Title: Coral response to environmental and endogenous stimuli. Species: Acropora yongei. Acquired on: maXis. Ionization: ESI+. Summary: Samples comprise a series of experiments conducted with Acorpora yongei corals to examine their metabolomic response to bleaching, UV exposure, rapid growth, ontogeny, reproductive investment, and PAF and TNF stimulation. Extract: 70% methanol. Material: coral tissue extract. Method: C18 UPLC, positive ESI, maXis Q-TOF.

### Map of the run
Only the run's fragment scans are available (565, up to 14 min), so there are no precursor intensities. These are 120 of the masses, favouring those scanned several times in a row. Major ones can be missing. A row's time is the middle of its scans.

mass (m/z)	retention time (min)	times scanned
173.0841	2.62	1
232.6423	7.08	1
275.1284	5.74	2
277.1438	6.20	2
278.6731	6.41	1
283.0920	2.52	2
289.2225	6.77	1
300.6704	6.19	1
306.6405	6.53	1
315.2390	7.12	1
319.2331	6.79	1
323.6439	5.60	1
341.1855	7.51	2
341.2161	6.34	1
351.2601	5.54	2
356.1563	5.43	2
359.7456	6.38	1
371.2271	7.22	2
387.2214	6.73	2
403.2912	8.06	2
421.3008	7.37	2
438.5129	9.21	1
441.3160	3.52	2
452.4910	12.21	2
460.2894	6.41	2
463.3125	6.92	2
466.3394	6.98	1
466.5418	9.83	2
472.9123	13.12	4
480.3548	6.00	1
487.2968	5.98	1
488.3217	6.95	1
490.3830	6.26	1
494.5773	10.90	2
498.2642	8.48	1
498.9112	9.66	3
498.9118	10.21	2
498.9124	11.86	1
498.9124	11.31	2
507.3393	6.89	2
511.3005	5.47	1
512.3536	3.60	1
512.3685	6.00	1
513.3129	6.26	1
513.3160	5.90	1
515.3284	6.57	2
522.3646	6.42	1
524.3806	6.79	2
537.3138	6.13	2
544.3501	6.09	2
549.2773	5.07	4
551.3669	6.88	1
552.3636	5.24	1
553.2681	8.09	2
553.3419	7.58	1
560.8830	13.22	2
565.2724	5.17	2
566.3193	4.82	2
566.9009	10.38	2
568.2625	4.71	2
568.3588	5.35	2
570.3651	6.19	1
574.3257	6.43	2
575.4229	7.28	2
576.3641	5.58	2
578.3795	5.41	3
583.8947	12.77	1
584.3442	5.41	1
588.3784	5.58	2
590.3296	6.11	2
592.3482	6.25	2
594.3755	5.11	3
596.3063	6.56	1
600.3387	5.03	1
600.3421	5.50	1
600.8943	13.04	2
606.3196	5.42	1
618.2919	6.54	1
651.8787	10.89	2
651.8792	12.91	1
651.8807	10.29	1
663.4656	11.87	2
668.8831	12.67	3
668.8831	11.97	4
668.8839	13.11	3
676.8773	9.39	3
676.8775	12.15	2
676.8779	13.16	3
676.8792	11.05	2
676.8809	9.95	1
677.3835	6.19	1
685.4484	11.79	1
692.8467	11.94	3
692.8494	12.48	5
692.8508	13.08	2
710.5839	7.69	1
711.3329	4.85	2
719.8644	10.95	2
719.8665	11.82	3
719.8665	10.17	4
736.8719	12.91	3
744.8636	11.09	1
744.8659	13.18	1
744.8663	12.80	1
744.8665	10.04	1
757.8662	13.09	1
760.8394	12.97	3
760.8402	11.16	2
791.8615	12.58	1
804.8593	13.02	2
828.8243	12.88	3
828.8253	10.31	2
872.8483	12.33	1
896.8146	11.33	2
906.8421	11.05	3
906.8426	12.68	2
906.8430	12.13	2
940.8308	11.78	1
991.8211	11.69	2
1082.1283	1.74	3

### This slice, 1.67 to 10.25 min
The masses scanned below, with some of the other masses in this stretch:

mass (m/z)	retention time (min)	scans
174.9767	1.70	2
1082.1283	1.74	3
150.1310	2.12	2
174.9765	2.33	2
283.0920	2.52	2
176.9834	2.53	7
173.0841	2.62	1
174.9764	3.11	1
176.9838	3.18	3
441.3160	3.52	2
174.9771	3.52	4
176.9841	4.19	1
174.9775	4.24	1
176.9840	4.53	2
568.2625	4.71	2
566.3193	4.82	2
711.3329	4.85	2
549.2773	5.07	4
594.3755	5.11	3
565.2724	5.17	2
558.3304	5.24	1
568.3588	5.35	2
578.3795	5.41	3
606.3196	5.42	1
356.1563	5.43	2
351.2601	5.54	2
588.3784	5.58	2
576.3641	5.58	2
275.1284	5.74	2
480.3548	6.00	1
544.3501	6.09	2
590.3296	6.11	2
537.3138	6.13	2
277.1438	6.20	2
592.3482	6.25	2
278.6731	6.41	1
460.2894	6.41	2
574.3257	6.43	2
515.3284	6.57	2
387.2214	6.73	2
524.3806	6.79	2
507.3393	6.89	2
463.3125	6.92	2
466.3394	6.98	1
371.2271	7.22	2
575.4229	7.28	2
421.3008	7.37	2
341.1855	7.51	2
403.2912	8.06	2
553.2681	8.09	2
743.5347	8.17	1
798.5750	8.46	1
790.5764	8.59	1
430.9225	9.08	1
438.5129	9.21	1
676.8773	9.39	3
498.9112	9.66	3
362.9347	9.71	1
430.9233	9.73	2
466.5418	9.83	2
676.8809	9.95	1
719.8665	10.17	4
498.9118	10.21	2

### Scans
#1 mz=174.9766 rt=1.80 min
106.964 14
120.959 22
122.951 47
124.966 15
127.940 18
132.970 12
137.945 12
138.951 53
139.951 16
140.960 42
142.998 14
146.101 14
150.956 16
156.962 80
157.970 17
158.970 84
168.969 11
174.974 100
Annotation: Reads as inorganic or metal-containing ion.

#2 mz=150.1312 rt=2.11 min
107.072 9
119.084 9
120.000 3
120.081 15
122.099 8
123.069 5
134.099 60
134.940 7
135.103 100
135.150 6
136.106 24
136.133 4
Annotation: Ion formula probably C10H16N+.
Assigned peaks: 120.081: C8H10N+ (C2H6 lost)

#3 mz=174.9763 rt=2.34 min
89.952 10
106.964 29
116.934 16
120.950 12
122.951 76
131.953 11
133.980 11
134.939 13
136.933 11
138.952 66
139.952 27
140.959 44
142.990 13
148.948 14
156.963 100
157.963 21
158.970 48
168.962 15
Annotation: Reads as inorganic or metal-containing ion.

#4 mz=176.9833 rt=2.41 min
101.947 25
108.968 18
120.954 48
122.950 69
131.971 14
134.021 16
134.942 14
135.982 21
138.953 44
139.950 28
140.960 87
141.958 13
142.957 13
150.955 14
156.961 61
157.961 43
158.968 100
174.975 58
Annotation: Reads as inorganic or metal-containing ion.

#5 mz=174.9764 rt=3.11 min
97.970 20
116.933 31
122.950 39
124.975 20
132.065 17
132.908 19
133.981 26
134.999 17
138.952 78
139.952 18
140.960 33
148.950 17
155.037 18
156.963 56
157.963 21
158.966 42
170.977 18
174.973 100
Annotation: Reads as inorganic or metal-containing ion. This scan alone may not settle the call.

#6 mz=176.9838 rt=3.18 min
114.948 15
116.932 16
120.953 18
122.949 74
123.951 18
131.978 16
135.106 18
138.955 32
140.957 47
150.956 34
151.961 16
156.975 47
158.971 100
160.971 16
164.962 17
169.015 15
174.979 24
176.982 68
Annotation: Reads as inorganic or metal-containing ion. This scan alone may not settle the call.

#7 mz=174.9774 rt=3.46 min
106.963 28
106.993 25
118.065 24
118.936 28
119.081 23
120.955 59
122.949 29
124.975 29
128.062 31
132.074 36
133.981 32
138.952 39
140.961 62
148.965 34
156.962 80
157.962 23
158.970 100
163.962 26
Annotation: Reads as inorganic or metal-containing ion. This scan alone may not settle the call.

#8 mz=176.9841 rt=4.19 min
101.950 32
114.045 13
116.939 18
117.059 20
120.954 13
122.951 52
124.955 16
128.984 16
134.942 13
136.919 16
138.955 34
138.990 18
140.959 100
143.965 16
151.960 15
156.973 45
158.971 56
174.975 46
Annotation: Reads as inorganic or metal-containing ion. This scan alone may not settle the call.

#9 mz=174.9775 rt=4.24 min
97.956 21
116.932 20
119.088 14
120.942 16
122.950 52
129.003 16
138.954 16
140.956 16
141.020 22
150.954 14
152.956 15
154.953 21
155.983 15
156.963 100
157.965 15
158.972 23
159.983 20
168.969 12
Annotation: Reads as inorganic or metal-containing ion. This scan alone may not settle the call.

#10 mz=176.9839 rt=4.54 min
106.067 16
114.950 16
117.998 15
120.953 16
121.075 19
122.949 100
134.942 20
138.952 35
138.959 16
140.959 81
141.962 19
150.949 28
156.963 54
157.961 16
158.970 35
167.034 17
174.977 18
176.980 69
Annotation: Reads as inorganic or metal-containing ion.

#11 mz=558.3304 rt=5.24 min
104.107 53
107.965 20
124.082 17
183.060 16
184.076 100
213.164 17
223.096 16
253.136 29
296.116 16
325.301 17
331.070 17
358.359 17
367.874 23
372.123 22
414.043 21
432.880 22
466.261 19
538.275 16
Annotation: [M]+ of C27H49N3O7P; probably CCCCCCCCCCCCCCCC(=O)Nc1cc([N+](=O)[O-])ccc1OP(=O)(O)OCC[N+](C)(C)C or a near isomer.
Assigned peaks: 104.107: C5H14NO+; 184.076: C12H10NO+; 213.164: C16H21+; 223.096: C12H15O4+; 331.070: C12H16N2O7P+; 372.123: C16H23NO7P+ (C11H26N2 lost)

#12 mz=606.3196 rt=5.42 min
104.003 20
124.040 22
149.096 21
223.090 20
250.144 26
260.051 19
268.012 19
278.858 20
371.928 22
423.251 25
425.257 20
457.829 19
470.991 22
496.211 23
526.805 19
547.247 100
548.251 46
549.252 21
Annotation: Ion formula probably C30H50NNaO8P+. Another ion of the same compound would help confirm this.
Assigned peaks: 124.040: C6H6NO2+; 149.096: C10H13O+; 547.247: C27H41NaO8P+ (C3H9N lost)

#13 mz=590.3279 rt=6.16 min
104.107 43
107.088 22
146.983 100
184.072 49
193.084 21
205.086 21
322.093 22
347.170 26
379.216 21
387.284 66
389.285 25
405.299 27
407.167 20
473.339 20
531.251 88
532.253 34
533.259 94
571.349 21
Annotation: A weak lead: LPC 22:6, C30H50NO7P, [M+Na]+. This scan alone may not settle the call.
Assigned peaks: 104.107: C5H14NO+; 205.086: C12H13O3+; 531.251: C27H41NaO7P+ (C3H9N lost); 533.259: C27H43NaO7P+ (C3H7N lost)

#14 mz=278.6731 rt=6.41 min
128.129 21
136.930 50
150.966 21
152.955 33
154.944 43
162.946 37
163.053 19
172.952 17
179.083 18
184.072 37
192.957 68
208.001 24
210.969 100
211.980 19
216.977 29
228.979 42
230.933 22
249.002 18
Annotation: Reads as inorganic or metal-containing ion. This scan alone may not settle the call.

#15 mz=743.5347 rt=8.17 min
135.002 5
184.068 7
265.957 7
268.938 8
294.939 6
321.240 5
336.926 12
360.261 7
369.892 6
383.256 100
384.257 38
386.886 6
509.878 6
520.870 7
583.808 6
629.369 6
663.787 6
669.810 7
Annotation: Ion formula probably C40H76N2O8P+.
Assigned peaks: 135.002: C2H3N2O5+

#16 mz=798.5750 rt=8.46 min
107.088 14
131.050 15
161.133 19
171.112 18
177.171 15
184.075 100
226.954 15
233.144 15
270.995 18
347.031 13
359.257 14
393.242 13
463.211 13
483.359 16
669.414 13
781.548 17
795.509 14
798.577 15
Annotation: Ion formula probably C44H81NO9P+. This scan alone may not settle the call.
Assigned peaks: 131.050: C9H7O+; 161.133: C12H17+; 359.257: C23H35O3+; 463.211: C21H36O9P+; 483.359: C28H52O4P+; 669.414: C36H62O9P+ (C8H19N lost)

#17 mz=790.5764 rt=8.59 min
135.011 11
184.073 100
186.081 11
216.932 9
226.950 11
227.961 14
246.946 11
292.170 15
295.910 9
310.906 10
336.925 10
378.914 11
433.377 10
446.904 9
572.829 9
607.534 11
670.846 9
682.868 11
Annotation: A weak lead: PC O-38:7, C46H80NO7P, [M+H]+. This scan alone may not settle the call.
Assigned peaks: 184.073: C5H15NO4P+; 433.377: C25H54O3P+

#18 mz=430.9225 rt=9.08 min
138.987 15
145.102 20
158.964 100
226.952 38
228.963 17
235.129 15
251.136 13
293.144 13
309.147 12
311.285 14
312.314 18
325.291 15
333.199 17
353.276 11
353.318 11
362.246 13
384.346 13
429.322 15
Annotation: Reads as inorganic or metal-containing ion. This scan alone may not settle the call.

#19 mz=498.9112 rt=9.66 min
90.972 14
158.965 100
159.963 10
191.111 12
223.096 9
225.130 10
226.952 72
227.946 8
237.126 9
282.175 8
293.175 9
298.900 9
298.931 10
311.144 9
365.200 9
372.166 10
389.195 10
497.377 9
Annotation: Reads as inorganic or metal-containing ion. This scan alone may not settle the call.

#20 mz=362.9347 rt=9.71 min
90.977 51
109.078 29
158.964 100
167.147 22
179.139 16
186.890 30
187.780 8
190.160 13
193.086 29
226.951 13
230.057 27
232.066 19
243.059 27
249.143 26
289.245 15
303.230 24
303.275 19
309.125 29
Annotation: Reads as inorganic or metal-containing ion. This scan alone may not settle the call.

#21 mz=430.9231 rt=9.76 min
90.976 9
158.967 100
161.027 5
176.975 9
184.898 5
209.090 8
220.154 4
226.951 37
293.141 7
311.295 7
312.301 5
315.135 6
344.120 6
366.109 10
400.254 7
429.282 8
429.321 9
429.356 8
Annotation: Reads as inorganic or metal-containing ion.

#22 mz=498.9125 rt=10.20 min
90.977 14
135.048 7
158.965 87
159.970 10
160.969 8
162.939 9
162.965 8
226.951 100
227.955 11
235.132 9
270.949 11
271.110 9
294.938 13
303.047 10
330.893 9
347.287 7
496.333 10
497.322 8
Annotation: Reads as inorganic or metal-containing ion.

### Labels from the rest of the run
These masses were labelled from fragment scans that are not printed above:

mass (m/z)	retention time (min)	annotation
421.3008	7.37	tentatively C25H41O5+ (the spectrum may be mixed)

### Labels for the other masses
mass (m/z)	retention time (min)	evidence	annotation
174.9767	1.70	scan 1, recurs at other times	probably an inorganic or metal-containing ion (perhaps background, or a peak's tail)
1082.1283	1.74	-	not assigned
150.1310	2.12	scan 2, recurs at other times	tentatively C10H16N+ (perhaps background, or a peak's tail)
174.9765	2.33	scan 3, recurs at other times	probably an inorganic or metal-containing ion (perhaps background, or a peak's tail)
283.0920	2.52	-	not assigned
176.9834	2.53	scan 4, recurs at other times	probably an inorganic or metal-containing ion (perhaps background, or a peak's tail)
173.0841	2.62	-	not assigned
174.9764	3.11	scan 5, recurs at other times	probably an inorganic or metal-containing ion (perhaps background, or a peak's tail)
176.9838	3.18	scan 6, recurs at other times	probably an inorganic or metal-containing ion (perhaps background, or a peak's tail)
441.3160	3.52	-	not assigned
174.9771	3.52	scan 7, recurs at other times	probably an inorganic or metal-containing ion (perhaps background, or a peak's tail)
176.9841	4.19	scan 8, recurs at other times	probably an inorganic or metal-containing ion (perhaps background, or a peak's tail)
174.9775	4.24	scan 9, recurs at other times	probably an inorganic or metal-containing ion (perhaps background, or a peak's tail)
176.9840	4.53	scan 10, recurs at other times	probably an inorganic or metal-containing ion (perhaps background, or a peak's tail)
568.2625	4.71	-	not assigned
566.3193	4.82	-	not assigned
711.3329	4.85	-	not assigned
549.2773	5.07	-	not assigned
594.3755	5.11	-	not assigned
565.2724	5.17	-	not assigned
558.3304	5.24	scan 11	likely CCCCCCCCCCCCCCCC(=O)Nc1cc([N+](=O)[O-])ccc1OP(=O)(O)OCC[N+](C)(C)C or an isomer, C27H49N3O7P [M]+
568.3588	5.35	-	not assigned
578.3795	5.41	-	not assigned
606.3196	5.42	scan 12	tentatively C30H50NNaO8P+
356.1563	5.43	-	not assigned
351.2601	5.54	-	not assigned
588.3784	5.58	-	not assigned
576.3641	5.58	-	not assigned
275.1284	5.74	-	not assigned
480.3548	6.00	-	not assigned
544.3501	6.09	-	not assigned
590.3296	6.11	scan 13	tentatively LPC 22:6, C30H50NO7P [M+Na]+
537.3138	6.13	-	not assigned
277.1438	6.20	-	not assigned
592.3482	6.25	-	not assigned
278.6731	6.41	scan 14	probably an inorganic or metal-containing ion
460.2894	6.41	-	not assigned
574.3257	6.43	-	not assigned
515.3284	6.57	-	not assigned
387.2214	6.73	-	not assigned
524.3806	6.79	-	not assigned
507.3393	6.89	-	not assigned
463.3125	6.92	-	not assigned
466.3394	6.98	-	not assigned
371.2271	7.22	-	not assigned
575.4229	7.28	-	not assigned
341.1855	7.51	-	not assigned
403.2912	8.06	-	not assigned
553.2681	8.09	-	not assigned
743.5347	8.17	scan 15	tentatively C40H76N2O8P+
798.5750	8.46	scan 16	tentatively C44H81NO9P+
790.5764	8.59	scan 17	tentatively PC O-38:7, C46H80NO7P [M+H]+
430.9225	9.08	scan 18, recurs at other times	probably an inorganic or metal-containing ion (perhaps background, or a peak's tail)
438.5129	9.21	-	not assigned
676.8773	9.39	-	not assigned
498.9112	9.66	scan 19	probably an inorganic or metal-containing ion
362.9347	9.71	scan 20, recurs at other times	probably an inorganic or metal-containing ion (perhaps background, or a peak's tail)
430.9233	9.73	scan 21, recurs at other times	probably an inorganic or metal-containing ion (perhaps background, or a peak's tail)
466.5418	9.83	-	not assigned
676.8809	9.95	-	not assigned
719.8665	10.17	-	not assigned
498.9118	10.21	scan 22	probably an inorganic or metal-containing ion